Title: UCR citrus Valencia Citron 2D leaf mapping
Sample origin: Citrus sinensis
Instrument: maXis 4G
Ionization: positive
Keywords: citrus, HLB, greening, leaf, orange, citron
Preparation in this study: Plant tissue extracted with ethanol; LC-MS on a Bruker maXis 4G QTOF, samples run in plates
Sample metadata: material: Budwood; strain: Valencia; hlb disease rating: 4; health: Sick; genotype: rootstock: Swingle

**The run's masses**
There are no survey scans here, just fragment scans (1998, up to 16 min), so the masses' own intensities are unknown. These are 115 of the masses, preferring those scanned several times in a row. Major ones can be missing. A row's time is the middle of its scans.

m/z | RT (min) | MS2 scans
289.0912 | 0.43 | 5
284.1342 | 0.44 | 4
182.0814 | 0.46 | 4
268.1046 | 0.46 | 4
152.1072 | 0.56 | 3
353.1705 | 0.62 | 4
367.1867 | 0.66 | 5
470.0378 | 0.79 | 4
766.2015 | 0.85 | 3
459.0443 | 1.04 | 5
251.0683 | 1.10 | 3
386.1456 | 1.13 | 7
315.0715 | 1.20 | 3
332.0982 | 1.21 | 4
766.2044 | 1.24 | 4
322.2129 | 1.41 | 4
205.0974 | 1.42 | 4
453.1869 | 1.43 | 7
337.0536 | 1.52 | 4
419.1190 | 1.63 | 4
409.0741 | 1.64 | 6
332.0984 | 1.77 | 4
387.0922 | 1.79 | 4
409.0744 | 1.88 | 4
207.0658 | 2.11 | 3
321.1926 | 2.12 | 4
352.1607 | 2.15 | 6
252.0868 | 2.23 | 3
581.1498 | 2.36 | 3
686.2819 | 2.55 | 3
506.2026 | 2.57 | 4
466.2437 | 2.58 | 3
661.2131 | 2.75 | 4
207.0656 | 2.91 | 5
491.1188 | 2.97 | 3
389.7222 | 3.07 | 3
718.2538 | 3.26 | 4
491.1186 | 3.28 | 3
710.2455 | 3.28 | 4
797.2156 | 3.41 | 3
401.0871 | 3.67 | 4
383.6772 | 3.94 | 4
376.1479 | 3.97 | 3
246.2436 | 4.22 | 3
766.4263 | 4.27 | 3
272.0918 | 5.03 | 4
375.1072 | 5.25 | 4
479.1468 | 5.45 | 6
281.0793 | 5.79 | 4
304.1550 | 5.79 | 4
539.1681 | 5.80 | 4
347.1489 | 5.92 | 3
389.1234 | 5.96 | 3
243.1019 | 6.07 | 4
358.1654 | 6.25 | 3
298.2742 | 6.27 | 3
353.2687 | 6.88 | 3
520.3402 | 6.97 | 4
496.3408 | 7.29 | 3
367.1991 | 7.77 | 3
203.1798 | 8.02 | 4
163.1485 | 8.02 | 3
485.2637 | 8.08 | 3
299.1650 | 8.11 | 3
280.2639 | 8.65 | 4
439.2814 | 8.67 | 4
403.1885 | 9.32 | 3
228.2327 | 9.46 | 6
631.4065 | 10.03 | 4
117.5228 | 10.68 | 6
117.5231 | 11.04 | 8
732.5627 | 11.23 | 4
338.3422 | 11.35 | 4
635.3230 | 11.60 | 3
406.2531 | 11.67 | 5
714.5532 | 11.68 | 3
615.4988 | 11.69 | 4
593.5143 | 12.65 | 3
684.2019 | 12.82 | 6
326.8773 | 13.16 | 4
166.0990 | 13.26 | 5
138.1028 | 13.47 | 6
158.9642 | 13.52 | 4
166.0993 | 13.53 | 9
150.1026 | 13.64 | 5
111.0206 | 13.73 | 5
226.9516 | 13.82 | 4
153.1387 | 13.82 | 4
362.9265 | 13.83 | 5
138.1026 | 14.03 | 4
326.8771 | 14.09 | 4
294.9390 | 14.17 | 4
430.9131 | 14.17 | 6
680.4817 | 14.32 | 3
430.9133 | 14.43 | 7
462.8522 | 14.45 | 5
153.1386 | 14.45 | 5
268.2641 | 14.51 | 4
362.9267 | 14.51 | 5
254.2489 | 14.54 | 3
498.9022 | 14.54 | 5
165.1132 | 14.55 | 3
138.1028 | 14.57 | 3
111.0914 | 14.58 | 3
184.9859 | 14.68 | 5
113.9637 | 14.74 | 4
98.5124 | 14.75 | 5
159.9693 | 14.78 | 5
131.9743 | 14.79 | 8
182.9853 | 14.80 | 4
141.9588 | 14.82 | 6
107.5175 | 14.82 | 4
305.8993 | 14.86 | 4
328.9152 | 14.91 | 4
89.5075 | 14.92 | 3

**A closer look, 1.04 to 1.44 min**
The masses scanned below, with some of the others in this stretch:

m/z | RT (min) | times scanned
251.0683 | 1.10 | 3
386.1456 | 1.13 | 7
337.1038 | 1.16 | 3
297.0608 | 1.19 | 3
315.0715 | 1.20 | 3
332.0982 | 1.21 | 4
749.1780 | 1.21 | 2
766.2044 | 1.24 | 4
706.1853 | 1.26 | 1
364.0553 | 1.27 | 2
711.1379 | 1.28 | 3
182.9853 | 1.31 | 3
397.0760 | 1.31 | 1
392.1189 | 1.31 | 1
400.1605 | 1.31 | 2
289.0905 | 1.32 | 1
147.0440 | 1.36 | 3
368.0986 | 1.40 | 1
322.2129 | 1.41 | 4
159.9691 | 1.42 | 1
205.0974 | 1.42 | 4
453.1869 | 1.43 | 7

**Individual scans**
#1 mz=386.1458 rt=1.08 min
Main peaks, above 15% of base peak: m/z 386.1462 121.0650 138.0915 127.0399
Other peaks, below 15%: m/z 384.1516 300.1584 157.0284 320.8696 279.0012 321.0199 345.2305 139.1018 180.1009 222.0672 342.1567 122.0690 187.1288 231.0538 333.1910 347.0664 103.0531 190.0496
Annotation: C17H24NO9+; most likely C17H23NO9 as [M+H]+. No structure assigned. This scan alone may not settle the call.
Chance of each structure for C17H23NO9 [M+H]+: NCCc1ccc(OC2OC(COC(=O)CC(=O)O)C(O)C(O)C2O)cc1 (in silico): 0.17; not listed: 0.83
Fragment ions: 386.1462 C17H24NO9+ precursor; 342.1567 C16H24NO7+; 300.1584 C15H24O6+•; 222.0672 C15H10O2+•; 190.0496 C10H8NO3+; 138.0915 C8H12NO+; 127.0399 C6H7O3+; 121.0650 C8H9O+

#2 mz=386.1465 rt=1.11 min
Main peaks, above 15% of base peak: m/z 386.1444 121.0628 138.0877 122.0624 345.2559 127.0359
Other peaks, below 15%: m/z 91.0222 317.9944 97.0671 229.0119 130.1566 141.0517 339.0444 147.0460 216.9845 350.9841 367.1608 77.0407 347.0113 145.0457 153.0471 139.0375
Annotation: Best ion formula, uncertain: C17H24NO9+. This scan alone may not settle the call. Some main peaks are unassigned, so the spectrum may be mixed.

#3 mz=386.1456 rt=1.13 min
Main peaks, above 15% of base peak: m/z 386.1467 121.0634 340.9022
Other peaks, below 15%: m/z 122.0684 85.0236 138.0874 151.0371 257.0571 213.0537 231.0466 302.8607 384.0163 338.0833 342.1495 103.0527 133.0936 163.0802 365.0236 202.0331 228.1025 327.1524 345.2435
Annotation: Ion formula C17H24NO9+; adduct and structure open. This scan alone may not settle the call.

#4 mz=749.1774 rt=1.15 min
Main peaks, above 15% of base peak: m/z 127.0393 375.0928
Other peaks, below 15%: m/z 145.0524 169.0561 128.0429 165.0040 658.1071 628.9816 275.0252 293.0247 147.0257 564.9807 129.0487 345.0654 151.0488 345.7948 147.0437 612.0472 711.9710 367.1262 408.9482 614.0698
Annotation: Ion formula C30H37O22+; adduct and structure open. This scan alone may not settle the call.
Fragment ions: 375.0928 C15H19O11+; 345.0654 C10H17O13+; 165.0040 C4H5O7+; 147.0437 C9H7O2+; 127.0393 C6H7O3+

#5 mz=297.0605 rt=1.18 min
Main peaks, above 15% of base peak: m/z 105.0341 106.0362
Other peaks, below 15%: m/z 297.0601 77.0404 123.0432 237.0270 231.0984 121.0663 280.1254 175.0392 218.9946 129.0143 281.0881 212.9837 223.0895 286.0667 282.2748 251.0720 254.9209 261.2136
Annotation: C13H13O8+; most likely C13H12O8 as [M+H]+. No structure assigned. This scan alone may not settle the call.
Chance of each structure for C13H12O8 [M+H]+: 2-(2-benzoyloxy-2-oxoethyl)-2-hydroxybutanedioic acid, O=C(O)CC(O)(CC(=O)OC(=O)c1ccccc1)C(=O)O: 0.08; 2-benzoyloxypropane-1,2,3-tricarboxylic acid, O=C(O)CC(CC(=O)O)(OC(=O)c1ccccc1)C(=O)O: 0.05; not listed: 0.87
Fragment ions: 297.0601 C13H13O8+ precursor; 175.0392 C10H7O3+; 105.0341 C7H5O+

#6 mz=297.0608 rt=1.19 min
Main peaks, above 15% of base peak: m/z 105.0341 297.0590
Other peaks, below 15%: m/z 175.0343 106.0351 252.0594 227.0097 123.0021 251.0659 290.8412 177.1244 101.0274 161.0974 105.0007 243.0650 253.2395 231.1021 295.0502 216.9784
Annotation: C13H13O8+; most likely C13H12O8 as [M+H]+. No structure assigned. This scan alone may not settle the call.
Chance of each structure for C13H12O8 [M+H]+: 2-(2-benzoyloxy-2-oxoethyl)-2-hydroxybutanedioic acid, O=C(O)CC(O)(CC(=O)OC(=O)c1ccccc1)C(=O)O: 0.08; 2-benzoyloxypropane-1,2,3-tricarboxylic acid, O=C(O)CC(CC(=O)O)(OC(=O)c1ccccc1)C(=O)O: 0.05; not listed: 0.87
Fragment ions: 297.0590 C13H13O8+ precursor; 105.0341 C7H5O+

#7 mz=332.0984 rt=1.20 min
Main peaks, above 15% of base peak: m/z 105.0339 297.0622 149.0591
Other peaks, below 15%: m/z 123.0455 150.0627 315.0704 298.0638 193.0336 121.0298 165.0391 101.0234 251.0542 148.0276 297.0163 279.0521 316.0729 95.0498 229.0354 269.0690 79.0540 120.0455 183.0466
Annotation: C13H18NO9+; most likely C13H14O9 as [M+NH4]+. No structure assigned.
Chance of each structure for C13H14O9 [M+NH4]+: 2-benzoyloxy-3,4,5-trihydroxyhexanedioic acid, O=C(OC(C(=O)O)C(O)C(O)C(O)C(=O)O)c1ccccc1: 0.50; O=C(OC(C(O)C(=O)O)C(O)C(O)C(=O)O)c1ccccc1 (in silico): 0.04; not listed: 0.46
Fragment ions: 315.0704 C13H15O9+; 297.0622 C13H13O8+; 193.0336 C6H9O7+; 165.0391 C5H9O6+; 149.0591 C9H9O2+; 105.0339 C7H5O+; 101.0234 C4H5O3+

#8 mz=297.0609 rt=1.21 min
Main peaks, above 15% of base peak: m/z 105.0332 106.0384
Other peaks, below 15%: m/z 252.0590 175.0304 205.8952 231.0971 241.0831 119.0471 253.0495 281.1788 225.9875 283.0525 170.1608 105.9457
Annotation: Elutes with scan 7, and the two masses fit one molecule, C13H14O9, as [M+NH4]+ there and [M+H-H2O]+ here. The ion is then C13H13O8+.
Chance of each structure for C13H12O8 [M+H]+: 2-(2-benzoyloxy-2-oxoethyl)-2-hydroxybutanedioic acid, O=C(O)CC(O)(CC(=O)OC(=O)c1ccccc1)C(=O)O: 0.08; 2-benzoyloxypropane-1,2,3-tricarboxylic acid, O=C(O)CC(CC(=O)O)(OC(=O)c1ccccc1)C(=O)O: 0.05; not listed: 0.87
Fragment ions: 105.0332 C7H5O+

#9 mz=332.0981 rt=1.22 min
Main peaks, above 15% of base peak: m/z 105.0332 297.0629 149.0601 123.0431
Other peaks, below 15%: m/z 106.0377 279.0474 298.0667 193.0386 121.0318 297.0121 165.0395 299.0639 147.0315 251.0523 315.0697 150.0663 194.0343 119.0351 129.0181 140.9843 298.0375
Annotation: Best ion formula, uncertain: C13H18NO9+. This scan alone may not settle the call.
Fragment ions: 165.0395 C5H9O6+; 149.0601 C9H9O2+; 105.0332 C7H5O+

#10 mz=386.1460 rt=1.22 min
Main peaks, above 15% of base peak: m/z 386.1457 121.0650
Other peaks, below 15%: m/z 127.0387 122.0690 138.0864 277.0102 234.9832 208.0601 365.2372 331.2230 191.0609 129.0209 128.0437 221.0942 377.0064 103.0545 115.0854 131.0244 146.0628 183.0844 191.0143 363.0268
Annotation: Best ion formula, uncertain: C17H24NO9+. This scan alone may not settle the call.
Fragment ions: 386.1457 C17H24NO9+ precursor; 208.0601 C10H10NO4+; 127.0387 C6H7O3+; 121.0650 C8H9O+; 103.0545 C8H7+

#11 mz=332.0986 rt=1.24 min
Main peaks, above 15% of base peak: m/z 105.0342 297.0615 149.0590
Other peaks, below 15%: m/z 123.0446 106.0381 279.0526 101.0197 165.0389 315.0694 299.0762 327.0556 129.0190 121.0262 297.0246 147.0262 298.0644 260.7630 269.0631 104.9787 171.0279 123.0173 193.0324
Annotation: Best ion formula, uncertain: C13H18NO9+. This scan alone may not settle the call.
Fragment ions: 297.0615 C13H13O8+; 165.0389 C5H9O6+; 149.0590 C9H9O2+; 123.0446 C7H7O2+; 105.0342 C7H5O+

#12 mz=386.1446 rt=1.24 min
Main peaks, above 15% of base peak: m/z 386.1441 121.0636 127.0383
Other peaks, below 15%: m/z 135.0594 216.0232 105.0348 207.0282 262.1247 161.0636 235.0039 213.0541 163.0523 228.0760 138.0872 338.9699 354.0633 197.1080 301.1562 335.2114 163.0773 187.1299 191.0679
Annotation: Ion formula C17H24NO9+; adduct and structure open. This scan alone may not settle the call.

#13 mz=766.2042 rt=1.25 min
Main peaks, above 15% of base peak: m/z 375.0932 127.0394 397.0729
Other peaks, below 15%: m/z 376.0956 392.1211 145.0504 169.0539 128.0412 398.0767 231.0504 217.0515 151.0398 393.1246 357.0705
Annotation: Best ion formula, uncertain: C30H40NO22+. This ion alone may not settle the call.
Fragment ions: 397.0729 C24H13O6+; 392.1211 C15H22NO11+; 375.0932 C15H19O11+; 145.0504 C6H9O4+; 127.0394 C6H7O3+

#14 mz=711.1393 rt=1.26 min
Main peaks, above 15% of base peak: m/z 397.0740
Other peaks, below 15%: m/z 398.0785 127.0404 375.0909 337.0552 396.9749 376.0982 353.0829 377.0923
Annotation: Best ion formula, uncertain: C28H32NaO20+.
Fragment ions: 397.0740 C15H18NaO11+

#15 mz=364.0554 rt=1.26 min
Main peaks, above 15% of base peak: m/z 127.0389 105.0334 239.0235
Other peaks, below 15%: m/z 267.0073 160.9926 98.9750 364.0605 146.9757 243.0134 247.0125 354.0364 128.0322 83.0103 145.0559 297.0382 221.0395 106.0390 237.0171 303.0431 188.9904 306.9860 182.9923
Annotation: Not annotated.

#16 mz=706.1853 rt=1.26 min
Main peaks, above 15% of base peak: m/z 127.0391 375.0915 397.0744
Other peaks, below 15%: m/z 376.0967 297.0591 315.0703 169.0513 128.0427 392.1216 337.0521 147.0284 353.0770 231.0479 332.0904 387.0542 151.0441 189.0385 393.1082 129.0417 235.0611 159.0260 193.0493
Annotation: Best formula C27H30F3N5O14 as [M+H]+; not identified further.
Fragment ions: 147.0284 C5H7O5+; 127.0391 C6H7O3+

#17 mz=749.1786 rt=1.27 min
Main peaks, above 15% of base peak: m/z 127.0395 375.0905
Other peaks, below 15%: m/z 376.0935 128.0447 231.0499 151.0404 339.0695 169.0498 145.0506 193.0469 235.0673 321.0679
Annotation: Best ion formula, uncertain: C30H37O22+. This ion alone may not settle the call.
Fragment ions: 231.0499 C9H11O7+; 169.0498 C8H9O4+; 127.0395 C6H7O3+

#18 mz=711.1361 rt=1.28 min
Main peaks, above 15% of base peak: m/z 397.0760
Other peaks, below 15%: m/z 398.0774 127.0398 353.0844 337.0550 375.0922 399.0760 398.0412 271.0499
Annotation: Best ion formula, uncertain: C28H32NaO20+.
Fragment ions: 353.0844 C14H18NaO9+; 127.0398 C6H7O3+

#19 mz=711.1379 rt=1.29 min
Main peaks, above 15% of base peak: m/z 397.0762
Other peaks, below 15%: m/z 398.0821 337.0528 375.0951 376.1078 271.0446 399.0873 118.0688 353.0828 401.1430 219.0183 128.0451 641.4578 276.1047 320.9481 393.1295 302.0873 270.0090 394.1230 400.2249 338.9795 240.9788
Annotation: Best ion formula, uncertain: C28H32NaO20+.
Fragment ions: 337.0528 C13H14NaO9+; 271.0446 C11H11O8+

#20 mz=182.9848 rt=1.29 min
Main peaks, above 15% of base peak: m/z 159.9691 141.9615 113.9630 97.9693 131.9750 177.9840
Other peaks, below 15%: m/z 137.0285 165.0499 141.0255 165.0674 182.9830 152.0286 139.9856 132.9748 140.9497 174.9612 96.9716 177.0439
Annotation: Likely inorganic or metal-containing ion.

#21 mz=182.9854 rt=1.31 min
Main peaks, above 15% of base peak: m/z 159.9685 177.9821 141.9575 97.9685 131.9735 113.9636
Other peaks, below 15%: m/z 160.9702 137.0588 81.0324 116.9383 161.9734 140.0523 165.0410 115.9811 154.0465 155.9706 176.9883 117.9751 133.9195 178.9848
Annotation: Likely inorganic or metal-containing ion.

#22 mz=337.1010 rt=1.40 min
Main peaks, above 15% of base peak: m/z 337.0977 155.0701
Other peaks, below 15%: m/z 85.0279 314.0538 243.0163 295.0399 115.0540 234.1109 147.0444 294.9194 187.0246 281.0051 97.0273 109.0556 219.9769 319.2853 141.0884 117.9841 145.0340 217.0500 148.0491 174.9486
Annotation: Fragments with one fitting formula: 115.0540 C9H7+, 85.0279 C4H5O2+.

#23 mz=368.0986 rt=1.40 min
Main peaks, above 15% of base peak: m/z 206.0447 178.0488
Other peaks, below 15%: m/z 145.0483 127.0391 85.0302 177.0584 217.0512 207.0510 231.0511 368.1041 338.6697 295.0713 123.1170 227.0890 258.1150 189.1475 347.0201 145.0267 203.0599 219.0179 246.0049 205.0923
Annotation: C16H18NO9+; most likely C16H17NO9 as [M+H]+. No structure assigned. This scan alone may not settle the call.
Fragment ions: 231.0511 C9H11O7+; 206.0447 C10H8NO4+; 177.0584 C13H7N+•; 127.0391 C6H7O3+

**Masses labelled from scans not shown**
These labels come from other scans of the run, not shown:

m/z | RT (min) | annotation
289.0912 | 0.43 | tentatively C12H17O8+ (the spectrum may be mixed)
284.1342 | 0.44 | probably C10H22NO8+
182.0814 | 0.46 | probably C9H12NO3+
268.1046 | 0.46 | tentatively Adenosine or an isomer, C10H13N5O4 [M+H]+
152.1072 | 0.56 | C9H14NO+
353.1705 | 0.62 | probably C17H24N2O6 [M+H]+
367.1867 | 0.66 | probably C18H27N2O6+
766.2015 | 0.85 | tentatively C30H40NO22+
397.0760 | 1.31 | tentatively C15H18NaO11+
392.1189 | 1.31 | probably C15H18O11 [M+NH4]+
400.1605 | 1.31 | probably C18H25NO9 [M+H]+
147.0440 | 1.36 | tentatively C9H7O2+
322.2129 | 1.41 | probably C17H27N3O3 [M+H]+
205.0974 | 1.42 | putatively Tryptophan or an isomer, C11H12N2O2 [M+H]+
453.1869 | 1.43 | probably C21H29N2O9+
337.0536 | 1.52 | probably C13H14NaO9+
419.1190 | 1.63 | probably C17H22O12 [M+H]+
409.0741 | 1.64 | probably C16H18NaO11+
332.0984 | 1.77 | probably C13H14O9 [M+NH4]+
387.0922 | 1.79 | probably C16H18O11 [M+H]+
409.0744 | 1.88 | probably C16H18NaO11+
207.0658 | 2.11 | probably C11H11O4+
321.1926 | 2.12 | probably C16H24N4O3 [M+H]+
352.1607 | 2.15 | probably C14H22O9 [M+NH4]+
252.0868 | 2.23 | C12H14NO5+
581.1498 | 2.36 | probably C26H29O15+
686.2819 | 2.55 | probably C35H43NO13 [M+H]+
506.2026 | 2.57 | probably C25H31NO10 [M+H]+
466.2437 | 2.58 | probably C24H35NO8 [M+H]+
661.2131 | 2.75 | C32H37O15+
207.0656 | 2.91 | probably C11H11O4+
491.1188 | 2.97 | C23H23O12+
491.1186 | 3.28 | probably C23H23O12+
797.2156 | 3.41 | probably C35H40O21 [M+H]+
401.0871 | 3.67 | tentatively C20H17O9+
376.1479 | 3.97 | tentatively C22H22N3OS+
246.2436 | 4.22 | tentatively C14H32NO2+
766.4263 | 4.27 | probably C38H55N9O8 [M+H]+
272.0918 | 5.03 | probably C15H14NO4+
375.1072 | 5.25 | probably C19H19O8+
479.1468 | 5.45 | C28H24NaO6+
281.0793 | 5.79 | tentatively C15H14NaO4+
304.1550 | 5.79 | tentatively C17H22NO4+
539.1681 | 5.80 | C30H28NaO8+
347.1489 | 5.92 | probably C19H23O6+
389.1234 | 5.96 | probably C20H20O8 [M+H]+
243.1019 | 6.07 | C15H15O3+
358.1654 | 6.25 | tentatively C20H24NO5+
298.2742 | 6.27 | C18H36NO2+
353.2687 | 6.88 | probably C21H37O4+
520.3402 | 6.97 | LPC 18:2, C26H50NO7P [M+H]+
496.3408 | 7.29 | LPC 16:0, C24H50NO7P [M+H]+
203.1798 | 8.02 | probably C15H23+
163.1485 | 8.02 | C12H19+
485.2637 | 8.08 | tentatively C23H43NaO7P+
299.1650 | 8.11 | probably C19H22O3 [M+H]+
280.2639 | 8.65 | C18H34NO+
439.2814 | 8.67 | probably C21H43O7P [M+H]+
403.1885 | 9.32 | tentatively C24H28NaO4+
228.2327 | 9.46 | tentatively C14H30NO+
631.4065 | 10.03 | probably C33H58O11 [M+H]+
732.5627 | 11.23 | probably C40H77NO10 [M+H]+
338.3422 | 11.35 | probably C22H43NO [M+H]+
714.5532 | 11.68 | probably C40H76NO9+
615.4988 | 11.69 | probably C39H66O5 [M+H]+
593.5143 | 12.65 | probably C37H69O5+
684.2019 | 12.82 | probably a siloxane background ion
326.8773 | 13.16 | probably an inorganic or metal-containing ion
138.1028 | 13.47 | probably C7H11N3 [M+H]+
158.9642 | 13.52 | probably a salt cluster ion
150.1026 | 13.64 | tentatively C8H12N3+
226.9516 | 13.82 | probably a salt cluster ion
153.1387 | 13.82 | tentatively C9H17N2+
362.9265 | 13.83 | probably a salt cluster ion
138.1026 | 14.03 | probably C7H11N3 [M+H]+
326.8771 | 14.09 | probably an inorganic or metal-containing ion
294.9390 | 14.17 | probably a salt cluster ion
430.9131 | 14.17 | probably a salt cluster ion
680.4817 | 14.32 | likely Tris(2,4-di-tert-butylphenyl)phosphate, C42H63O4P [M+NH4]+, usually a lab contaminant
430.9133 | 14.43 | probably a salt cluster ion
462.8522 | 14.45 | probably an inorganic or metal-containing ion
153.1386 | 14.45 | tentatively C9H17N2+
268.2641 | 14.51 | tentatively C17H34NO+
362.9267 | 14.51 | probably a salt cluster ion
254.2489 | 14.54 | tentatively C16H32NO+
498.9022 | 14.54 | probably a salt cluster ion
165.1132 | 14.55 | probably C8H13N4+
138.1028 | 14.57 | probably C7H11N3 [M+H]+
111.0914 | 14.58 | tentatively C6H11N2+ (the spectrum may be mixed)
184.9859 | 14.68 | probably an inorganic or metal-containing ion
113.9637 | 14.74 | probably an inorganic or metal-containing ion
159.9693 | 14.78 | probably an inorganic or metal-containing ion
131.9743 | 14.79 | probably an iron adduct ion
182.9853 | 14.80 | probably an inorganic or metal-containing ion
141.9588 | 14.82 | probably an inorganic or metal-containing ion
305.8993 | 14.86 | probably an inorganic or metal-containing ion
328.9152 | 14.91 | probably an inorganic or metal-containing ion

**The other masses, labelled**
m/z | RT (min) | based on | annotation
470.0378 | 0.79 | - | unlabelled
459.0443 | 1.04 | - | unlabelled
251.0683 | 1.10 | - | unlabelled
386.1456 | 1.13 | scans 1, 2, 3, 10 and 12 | probably C17H23NO9 [M+H]+
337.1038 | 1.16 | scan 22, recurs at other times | unlabelled (perhaps background, or a peak's tail)
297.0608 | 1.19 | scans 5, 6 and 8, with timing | probably [M+H-H2O]+ of the molecule that gives 332.0982 (C13H14O9)
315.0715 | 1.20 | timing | probably [M+H]+ of the molecule that gives 332.0982 (C13H14O9)
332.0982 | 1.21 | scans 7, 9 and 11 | probably C13H14O9 [M+NH4]+
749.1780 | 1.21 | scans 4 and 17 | probably C30H37O22+
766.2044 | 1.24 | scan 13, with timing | probably [2M+NH4]+ of the molecule that gives 392.1189 (C15H18O11)
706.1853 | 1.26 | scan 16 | probably C27H30F3N5O14 [M+H]+
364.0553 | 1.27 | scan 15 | unlabelled
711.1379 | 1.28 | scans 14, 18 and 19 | tentatively C28H32NaO20+
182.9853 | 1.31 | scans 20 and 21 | probably an inorganic or metal-containing ion
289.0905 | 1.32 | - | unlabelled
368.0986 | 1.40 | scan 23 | probably C16H17NO9 [M+H]+
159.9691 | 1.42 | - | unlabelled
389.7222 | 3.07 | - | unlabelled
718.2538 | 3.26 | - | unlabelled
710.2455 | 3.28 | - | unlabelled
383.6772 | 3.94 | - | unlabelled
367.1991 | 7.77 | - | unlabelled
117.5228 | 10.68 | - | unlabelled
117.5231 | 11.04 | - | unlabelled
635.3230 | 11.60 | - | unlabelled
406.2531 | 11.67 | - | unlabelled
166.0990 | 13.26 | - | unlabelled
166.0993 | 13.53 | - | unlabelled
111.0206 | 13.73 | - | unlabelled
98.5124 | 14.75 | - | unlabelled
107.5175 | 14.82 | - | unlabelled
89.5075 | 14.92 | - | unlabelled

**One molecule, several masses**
- At 1.21 min, 3 masses probably come from one molecule, C13H14O9: 332.0982 [M+NH4]+, 315.0715 [M+H]+ and 297.0608 [M+H-H2O]+.
- At 1.31 min, 2 masses probably come from one molecule, C15H18O11: 392.1189 [M+NH4]+ and 766.2044 [2M+NH4]+.